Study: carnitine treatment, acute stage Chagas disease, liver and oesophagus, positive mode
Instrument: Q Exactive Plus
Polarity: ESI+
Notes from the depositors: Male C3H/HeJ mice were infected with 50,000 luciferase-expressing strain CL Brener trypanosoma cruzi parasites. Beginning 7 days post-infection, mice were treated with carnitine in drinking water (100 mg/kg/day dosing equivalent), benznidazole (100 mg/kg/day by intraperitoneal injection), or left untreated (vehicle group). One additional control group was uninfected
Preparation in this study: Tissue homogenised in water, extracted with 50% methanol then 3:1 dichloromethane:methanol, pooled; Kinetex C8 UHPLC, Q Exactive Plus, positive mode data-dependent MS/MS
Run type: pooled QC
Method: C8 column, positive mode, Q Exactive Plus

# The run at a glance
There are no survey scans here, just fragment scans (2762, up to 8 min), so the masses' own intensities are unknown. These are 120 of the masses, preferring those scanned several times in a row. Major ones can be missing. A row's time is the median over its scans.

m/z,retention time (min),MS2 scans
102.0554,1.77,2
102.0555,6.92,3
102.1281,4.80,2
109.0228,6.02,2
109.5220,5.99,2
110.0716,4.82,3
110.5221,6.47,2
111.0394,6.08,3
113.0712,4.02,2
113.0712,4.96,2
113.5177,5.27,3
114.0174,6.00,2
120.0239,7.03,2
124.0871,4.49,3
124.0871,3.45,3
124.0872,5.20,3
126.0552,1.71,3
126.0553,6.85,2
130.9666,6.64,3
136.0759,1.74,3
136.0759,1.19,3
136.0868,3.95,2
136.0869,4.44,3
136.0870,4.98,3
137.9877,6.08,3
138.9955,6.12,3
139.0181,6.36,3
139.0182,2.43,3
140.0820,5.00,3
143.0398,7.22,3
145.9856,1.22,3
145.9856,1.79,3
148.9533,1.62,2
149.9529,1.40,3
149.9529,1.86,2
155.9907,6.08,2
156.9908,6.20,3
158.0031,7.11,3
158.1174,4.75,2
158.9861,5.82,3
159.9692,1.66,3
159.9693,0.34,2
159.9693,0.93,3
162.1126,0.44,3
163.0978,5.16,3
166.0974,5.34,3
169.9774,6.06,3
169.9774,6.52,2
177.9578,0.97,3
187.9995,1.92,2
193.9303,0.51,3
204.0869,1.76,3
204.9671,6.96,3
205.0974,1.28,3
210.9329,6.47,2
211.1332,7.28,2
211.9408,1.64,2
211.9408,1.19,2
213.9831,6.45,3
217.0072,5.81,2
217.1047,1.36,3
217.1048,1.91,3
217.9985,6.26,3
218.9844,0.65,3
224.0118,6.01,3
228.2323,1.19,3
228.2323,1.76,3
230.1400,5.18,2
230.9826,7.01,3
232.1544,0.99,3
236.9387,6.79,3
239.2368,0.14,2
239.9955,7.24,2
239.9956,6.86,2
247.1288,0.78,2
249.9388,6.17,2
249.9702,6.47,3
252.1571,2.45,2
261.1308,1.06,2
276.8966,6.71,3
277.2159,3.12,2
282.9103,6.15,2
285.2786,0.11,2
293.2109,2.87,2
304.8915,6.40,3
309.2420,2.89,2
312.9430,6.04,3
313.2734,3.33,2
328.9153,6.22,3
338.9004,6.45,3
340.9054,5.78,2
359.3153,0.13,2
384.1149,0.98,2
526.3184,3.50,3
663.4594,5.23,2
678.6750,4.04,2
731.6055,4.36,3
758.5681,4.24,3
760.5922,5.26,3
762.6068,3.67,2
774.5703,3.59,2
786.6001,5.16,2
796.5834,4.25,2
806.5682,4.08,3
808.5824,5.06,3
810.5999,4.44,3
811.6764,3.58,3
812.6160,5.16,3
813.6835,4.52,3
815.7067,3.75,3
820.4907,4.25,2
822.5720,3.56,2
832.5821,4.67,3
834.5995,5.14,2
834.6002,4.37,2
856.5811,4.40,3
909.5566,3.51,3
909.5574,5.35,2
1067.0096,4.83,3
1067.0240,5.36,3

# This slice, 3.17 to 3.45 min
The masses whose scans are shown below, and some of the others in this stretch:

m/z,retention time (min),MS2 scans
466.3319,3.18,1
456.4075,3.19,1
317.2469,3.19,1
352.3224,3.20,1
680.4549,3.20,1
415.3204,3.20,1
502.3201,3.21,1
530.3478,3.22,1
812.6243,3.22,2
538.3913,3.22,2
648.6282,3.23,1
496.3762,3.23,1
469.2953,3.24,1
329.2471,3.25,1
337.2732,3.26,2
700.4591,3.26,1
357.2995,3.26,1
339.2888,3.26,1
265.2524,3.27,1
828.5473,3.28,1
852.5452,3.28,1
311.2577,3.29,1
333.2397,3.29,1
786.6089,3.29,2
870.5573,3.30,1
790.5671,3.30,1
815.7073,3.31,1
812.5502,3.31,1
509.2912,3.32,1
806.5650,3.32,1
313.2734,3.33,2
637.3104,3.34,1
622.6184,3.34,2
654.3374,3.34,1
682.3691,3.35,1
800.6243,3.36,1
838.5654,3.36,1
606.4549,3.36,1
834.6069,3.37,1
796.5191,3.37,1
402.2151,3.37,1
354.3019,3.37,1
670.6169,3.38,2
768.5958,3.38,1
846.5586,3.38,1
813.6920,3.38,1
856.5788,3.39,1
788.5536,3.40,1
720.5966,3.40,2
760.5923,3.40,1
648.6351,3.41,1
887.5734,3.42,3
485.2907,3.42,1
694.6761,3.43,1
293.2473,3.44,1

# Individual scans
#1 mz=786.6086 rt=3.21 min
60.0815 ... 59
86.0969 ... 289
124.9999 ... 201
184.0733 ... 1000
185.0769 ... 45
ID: Low-mass fragments fit 86.0969 C5H12N+, 60.0815 C3H10N+.

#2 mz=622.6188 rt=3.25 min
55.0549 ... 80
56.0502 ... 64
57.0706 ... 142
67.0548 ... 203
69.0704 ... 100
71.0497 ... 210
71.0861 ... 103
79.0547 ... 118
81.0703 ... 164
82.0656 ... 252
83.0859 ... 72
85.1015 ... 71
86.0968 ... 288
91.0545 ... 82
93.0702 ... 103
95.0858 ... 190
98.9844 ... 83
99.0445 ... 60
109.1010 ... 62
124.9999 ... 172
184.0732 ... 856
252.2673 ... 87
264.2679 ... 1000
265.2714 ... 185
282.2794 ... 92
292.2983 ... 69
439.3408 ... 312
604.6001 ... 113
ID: Low-mass fragments fit 109.1010 C8H13+, 99.0445 C5H7O2+, 95.0858 C7H11+, 93.0702 C7H9+, 91.0545 C7H7+, 86.0968 C5H12N+, 85.1015 C6H13+, 83.0859 C6H11+, 82.0656 C5H8N+, 81.0703 C6H9+, 79.0547 C6H7+, 71.0861 C5H11+, 71.0497 C4H7O+, 69.0704 C5H9+, 67.0548 C5H7+, 57.0706 C4H9+, 56.0502 C3H6N+, 55.0549 C4H7+.

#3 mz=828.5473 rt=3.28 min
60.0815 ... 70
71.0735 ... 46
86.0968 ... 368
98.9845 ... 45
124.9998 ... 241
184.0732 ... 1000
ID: Likely the lipid PC 40:9 (C48H78NO8P, [M+H]+). (p = 0.87).
Peak formulas, by exact mass:
- 60.0815: C3H10N+
- 86.0968: C5H12N+
- 98.9845: H4O4P+
- 124.9998: C2H6O4P+
- 184.0732: C5H15NO4P+

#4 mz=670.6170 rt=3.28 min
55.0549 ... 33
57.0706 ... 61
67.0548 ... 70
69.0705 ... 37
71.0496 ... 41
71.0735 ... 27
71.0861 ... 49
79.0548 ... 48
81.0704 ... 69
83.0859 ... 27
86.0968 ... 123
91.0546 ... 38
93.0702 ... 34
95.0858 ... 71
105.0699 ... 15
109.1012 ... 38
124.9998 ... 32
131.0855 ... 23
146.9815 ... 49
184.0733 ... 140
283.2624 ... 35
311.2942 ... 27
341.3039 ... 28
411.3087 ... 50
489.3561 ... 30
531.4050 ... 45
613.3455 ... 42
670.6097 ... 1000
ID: Low-mass fragments fit 131.0855 C10H11+, 109.1012 C8H13+, 105.0699 C8H9+, 95.0858 C7H11+, 93.0702 C7H9+, 91.0546 C7H7+, 86.0968 C5H12N+, 83.0859 C6H11+, 81.0704 C6H9+, 79.0548 C6H7+, 71.0861 C5H11+, 71.0496 C4H7O+, 69.0705 C5H9+, 67.0548 C5H7+, 57.0706 C4H9+, 55.0549 C4H7+. Possible markers: 91.0546 (benzyl or tropylium).

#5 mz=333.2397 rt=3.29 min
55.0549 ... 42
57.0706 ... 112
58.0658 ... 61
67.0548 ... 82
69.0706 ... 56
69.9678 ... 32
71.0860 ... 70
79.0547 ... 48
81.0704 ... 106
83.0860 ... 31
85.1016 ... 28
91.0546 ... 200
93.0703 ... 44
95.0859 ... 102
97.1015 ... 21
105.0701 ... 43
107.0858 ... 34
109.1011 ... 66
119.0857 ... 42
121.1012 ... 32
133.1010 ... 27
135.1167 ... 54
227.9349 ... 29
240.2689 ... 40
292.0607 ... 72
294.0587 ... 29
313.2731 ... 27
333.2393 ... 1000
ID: A weak lead: FA 18:2;O methyl ester, C19H34O3, [M+Na]+. Another ion of the same compound would help confirm this. (p = 0.60).
Peak formulas, by exact mass:
- 55.0549: C4H7+
- 57.0706: C4H9+
- 67.0548: C5H7+
- 69.0706: C5H9+
- 71.0860: C5H11+
- 79.0547: C6H7+
- 81.0704: C6H9+
- 83.0860: C6H11+
- 85.1016: C6H13+
- 91.0546: C7H7+
- 93.0703: C7H9+
- 95.0859: C7H11+
- 97.1015: C7H13+
- 105.0701: C8H9+
- 107.0858: C8H11+
- 109.1011: C8H13+
- 119.0857: C9H11+
- 121.1012: C9H13+
- 133.1010: C10H13+
- 135.1167: C10H15+
- 333.2393: precursor

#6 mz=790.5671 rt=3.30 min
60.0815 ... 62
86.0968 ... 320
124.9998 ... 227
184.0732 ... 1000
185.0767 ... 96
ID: Low-mass fragments fit 86.0968 C5H12N+, 60.0815 C3H10N+.

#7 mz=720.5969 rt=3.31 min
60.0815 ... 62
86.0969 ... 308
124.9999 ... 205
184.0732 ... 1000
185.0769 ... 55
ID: Low-mass fragments fit 86.0969 C5H12N+, 60.0815 C3H10N+. Candidate ion formulas, none certain: C39H83N3O6P+, score 0.09.

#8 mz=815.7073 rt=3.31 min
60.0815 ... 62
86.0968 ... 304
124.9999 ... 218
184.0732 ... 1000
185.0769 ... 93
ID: Low-mass fragments fit 86.0968 C5H12N+, 60.0815 C3H10N+.

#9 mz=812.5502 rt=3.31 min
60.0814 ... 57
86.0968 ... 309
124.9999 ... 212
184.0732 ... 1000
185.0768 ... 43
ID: Low-mass fragments fit 86.0968 C5H12N+, 60.0814 C3H10N+.

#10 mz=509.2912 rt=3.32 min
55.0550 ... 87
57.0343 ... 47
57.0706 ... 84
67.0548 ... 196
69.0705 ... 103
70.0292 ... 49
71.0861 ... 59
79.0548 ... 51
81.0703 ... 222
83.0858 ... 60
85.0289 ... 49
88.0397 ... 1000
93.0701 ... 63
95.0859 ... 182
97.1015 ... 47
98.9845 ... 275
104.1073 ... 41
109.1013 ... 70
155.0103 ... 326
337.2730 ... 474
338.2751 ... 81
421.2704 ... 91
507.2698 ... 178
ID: Low-mass fragments fit 109.1013 C8H13+, 95.0859 C7H11+, 93.0701 C7H9+, 88.0397 C3H6NO2+, 83.0858 C6H11+, 81.0703 C6H9+, 79.0548 C6H7+, 71.0861 C5H11+, 69.0705 C5H9+, 67.0548 C5H7+, 57.0706 C4H9+, 55.0550 C4H7+.

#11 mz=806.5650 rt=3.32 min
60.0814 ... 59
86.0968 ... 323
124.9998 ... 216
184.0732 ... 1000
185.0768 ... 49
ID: Lipid PC 38:6 (C46H80NO8P, [M+H]+); chains and positions are not fixed. (p = 0.99).
Peak formulas, by exact mass:
- 60.0814: C3H10N+
- 86.0968: C5H12N+
- 124.9998: C2H6O4P+
- 184.0732: C5H15NO4P+

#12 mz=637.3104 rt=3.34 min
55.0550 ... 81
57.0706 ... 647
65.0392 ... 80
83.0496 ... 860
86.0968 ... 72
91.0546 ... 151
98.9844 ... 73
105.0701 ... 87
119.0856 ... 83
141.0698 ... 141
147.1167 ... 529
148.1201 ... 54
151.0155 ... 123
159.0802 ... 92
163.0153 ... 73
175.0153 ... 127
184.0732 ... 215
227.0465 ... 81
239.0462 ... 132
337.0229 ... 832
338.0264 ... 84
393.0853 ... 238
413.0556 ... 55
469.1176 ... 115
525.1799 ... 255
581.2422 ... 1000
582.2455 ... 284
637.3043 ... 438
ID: Tentative composition C33H51O8P2+. (p = 0.66).
Peak formulas, by exact mass:
- 55.0550: C4H7+
- 57.0706: C4H9+
- 65.0392: C5H5+
- 83.0496: C5H7O+
- 91.0546: C7H7+
- 98.9844: H4O4P+
- 105.0701: C8H9+
- 119.0856: C9H11+
- 141.0698: C11H9+
- 147.1167: C11H15+
- 151.0155: C4H8O4P+
- 159.0802: C11H11O+
- 163.0153: C5H8O4P+
- 175.0153: C6H8O4P+
- 227.0465: C10H12O4P+
- 393.0853: C15H23O8P2+
- 413.0556: C17H19O8P2+
- 469.1176: C21H27O8P2+
- 525.1799: C25H35O8P2+
- 581.2422: C29H43O8P2+ (loss of C4H8)
- 637.3043: precursor
Possible structures for C33H50O8P2 [M+H]+ (probability):
- CC(C)(C)c1ccc(OP2(=O)OCC3(CO2)COP(=O)(Oc2ccc(C(C)(C)C)cc2C(C)(C)C)OC3)c(C(C)(C)C)c1 (0.49)
- something else (0.51)

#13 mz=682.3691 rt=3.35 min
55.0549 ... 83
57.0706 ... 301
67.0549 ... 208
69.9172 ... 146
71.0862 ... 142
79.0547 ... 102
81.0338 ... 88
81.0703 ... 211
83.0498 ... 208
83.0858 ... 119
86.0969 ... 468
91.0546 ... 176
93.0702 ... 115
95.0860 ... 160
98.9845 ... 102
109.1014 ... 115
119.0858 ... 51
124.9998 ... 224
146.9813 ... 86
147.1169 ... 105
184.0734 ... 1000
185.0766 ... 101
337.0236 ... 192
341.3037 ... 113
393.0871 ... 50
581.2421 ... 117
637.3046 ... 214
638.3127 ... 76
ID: Low-mass fragments fit 147.1169 C11H15+, 119.0858 C9H11+, 109.1014 C8H13+, 95.0860 C7H11+, 93.0702 C7H9+, 91.0546 C7H7+, 86.0969 C5H12N+, 83.0858 C6H11+, 83.0498 C5H7O+, 81.0703 C6H9+, 79.0547 C6H7+, 71.0862 C5H11+, 67.0549 C5H7+, 57.0706 C4H9+, 55.0549 C4H7+. Possible markers: 91.0546 (benzyl or tropylium).

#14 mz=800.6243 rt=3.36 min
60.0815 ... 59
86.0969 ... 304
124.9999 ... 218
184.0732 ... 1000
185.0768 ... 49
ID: Low-mass fragments fit 86.0969 C5H12N+, 60.0815 C3H10N+.

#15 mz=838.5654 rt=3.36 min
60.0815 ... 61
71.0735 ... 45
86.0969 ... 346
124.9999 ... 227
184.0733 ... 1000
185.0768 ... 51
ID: Low-mass fragments fit 86.0969 C5H12N+, 60.0815 C3H10N+.

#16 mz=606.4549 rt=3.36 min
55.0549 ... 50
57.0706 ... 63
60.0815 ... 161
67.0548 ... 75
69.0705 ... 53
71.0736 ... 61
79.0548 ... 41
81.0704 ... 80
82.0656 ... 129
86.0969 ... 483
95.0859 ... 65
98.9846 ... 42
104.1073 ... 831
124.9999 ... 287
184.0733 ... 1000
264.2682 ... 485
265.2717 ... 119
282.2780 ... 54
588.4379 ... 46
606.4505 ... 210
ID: Low-mass fragments fit 104.1073 C5H14NO+, 95.0859 C7H11+, 86.0969 C5H12N+, 82.0656 C5H8N+, 81.0704 C6H9+, 69.0705 C5H9+, 67.0548 C5H7+, 60.0815 C3H10N+, 57.0706 C4H9+, 55.0549 C4H7+. Possible markers: 104.1073 (choline).

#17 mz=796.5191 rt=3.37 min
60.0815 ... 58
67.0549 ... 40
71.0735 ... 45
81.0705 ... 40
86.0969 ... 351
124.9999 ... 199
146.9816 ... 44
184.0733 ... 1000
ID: Low-mass fragments fit 86.0969 C5H12N+, 60.0815 C3H10N+.

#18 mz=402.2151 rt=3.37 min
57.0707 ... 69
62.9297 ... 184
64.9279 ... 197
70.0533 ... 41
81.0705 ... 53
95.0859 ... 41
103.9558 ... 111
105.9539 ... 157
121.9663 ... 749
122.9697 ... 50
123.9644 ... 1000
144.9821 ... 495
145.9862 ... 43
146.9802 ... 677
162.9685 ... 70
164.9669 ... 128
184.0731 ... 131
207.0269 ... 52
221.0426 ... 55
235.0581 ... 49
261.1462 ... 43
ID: Low-mass fragments fit 81.0705 C6H9+, 57.0707 C4H9+.

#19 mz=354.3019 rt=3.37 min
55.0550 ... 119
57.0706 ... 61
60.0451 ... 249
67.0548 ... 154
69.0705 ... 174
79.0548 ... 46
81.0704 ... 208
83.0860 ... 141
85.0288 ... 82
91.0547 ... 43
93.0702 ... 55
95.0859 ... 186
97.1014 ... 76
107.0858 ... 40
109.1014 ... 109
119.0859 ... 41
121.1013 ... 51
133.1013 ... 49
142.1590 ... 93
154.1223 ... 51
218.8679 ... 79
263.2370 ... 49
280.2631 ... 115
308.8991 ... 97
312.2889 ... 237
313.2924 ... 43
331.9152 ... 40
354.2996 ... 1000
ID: C21H40NO3+; most likely C21H39NO3 as [M+H]+. No structure assigned. (p = 0.76). Class: Fatty Acyls.
Peak formulas, by exact mass:
- 55.0550: C4H7+
- 57.0706: C4H9+
- 60.0451: C2H6NO+
- 67.0548: C5H7+
- 69.0705: C5H9+
- 79.0548: C6H7+
- 81.0704: C6H9+
- 83.0860: C6H11+
- 85.0288: C4H5O2+
- 91.0547: C7H7+
- 93.0702: C7H9+
- 95.0859: C7H11+
- 97.1014: C7H13+
- 107.0858: C8H11+
- 109.1014: C8H13+
- 119.0859: C9H11+
- 121.1013: C9H13+
- 133.1013: C10H13+
- 142.1590: C9H20N+
- 154.1223: C9H16NO+
- 263.2370: C18H31O+ (loss of C3H9NO2)
- 280.2631: C18H34NO+ (loss of C3H6O2)
- 312.2889: C19H38NO2+ (loss of C2H2O)
- 354.2996: precursor
Possible structures (probability):
- methyl 10-acetamido-9-hydroxyoctadecanoate, CCCCCCCCC(NC(C)=O)C(O)CCCCCCCC(=O)OC as [M+H-H2O]+ (0.18)
- CCCCCCCCC1N=C(C)OC1CCCCCCCC(=O)OC as [M+H]+ (0.08)
- methyl 8-[(2S,3R)-1-acetyl-3-octylaziridin-2-yl]octanoate, CCCCCCCCC1C(CCCCCCCC(=O)OC)N1C(C)=O as [M+H]+ (0.07)
- CCCCCCCCC1OC(C)=NC1CCCCCCCC(=O)OC as [M+H]+ (0.06)
- something else (0.61)

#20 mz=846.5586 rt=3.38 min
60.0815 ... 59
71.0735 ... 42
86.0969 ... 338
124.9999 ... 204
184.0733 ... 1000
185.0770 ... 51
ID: A weak lead: PC 40:7;O2, C48H82NO10P, [M+H-H2O]+. (p = 0.67).
Peak formulas, by exact mass:
- 60.0815: C3H10N+
- 86.0969: C5H12N+
- 124.9999: C2H6O4P+
- 184.0733: C5H15NO4P+

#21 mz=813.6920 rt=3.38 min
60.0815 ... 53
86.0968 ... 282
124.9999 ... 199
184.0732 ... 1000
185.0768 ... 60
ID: Low-mass fragments fit 86.0968 C5H12N+, 60.0815 C3H10N+.

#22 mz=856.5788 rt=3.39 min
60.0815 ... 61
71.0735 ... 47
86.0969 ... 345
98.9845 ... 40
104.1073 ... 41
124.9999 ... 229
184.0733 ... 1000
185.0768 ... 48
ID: Lipid PC 42:9 (C50H82NO8P, [M+H]+); chains and positions are not fixed. (p = 0.99).
Peak formulas, by exact mass:
- 60.0815: C3H10N+
- 86.0969: C5H12N+
- 98.9845: H4O4P+
- 104.1073: C5H14NO+
- 124.9999: C2H6O4P+
- 184.0733: C5H15NO4P+

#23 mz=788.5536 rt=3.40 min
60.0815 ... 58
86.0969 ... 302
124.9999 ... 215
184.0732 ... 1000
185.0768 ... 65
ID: Appears at about the same time as scan 11, and the two masses fit one molecule, C46H80NO8P, as [M+H]+ there and [M+H-H2O]+ here. Going by this scan only: Tentative composition C44H80NNaO7P+. (p = 0.89). Class: Glycerophospholipids.
Peak formulas, by exact mass:
- 60.0815: C3H10N+
- 86.0969: C5H12N+

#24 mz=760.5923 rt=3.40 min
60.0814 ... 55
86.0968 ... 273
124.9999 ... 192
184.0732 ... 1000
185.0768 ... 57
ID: Low-mass fragments fit 86.0968 C5H12N+, 60.0814 C3H10N+.

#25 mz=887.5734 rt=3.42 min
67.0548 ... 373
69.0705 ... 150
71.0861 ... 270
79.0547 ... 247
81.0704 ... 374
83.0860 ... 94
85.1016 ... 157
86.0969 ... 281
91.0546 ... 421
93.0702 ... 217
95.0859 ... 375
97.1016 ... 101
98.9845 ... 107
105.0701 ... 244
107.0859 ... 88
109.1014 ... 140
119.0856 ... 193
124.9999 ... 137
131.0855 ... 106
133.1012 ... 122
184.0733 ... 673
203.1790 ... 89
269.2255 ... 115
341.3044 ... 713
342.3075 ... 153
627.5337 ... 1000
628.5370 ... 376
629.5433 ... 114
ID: Tentative composition C46H84N2O12P+. Another ion of the same compound would help confirm this. (p = 0.59).
Peak formulas, by exact mass:
- 67.0548: C5H7+
- 69.0705: C5H9+
- 71.0861: C5H11+
- 79.0547: C6H7+
- 81.0704: C6H9+
- 83.0860: C6H11+
- 85.1016: C6H13+
- 86.0969: C5H12N+
- 91.0546: C7H7+
- 93.0702: C7H9+
- 95.0859: C7H11+
- 97.1016: C7H13+
- 98.9845: H4O4P+
- 105.0701: C8H9+
- 107.0859: C8H11+
- 109.1014: C8H13+
- 119.0856: C9H11+
- 124.9999: C2H6O4P+
- 131.0855: C10H11+
- 133.1012: C10H13+
- 184.0733: C5H15NO4P+
- 203.1790: C15H23+
- 269.2255: C20H29+
- 341.3044: C21H41O3+

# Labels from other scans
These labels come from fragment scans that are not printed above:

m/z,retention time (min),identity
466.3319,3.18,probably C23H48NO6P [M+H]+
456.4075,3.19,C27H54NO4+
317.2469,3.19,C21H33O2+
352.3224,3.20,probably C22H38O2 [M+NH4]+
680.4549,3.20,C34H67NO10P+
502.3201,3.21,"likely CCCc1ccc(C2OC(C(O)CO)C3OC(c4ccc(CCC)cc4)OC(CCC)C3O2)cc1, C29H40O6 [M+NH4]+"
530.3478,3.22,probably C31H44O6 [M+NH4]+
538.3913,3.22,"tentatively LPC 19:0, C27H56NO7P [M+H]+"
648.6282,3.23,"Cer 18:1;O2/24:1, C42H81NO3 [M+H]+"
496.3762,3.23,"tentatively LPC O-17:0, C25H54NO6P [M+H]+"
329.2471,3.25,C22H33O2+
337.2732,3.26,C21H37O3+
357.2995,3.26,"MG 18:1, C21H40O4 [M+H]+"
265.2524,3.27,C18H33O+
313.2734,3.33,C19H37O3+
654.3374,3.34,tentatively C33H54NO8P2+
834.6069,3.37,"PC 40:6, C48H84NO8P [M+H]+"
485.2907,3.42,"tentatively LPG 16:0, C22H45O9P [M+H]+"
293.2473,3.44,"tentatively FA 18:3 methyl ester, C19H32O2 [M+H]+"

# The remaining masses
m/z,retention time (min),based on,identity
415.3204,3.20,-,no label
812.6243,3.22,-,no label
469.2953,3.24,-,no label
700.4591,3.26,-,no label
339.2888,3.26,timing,probably [M+H-H2O]+ of the molecule that gives 357.2995 (MG 18:1)
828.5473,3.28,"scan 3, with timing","likely PC 40:9, C48H78NO8P [M+H]+, though it may just be [M+Na]+ of the molecule that gives 806.5650 (PC 38:6)"
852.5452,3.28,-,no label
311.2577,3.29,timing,probably [M+H]+ of the molecule that gives 333.2397 (tentatively FA 18:2;O methyl ester)
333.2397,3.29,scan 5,"tentatively FA 18:2;O methyl ester, C19H34O3 [M+Na]+"
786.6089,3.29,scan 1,no label
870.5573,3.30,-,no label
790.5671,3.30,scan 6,no label
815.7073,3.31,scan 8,no label
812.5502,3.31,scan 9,no label
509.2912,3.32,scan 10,no label
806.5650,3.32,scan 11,"PC 38:6, C46H80NO8P [M+H]+"
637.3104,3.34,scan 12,tentatively C33H51O8P2+
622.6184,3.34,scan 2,no label
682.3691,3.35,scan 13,no label
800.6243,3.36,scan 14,no label
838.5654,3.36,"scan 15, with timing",probably [M+H-H2O]+ of the molecule that gives 856.5788 (PC 42:9)
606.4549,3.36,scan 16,no label
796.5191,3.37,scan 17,no label
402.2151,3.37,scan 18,no label
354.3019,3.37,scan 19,probably C21H39NO3 [M+H]+
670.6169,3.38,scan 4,no label
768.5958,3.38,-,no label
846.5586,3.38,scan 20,"tentatively PC 40:7;O2, C48H82NO10P [M+H-H2O]+"
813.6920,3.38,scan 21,no label
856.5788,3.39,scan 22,"PC 42:9, C50H82NO8P [M+H]+"
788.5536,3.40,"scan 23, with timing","tentatively C44H80NNaO7P+, though it may just be [M+H-H2O]+ of the molecule that gives 806.5650 (PC 38:6)"
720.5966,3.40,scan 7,no label
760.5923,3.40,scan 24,no label
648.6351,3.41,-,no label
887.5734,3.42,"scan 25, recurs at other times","tentatively C46H84N2O12P+ (perhaps background, or a peak's tail)"
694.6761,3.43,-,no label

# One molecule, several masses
- At 3.26 min, 2 masses probably come from one molecule, MG 18:1 (C21H40O4): 357.2995 [M+H]+ and 339.2888 [M+H-H2O]+.
- At 3.29 min, 2 masses probably come from one molecule, tentatively FA 18:2;O methyl ester (C19H34O3): 333.2397 [M+Na]+ and 311.2577 [M+H]+.
- At 3.39 min, 2 masses probably come from one molecule, PC 42:9 (C50H82NO8P): 856.5788 [M+H]+ and 838.5654 [M+H-H2O]+.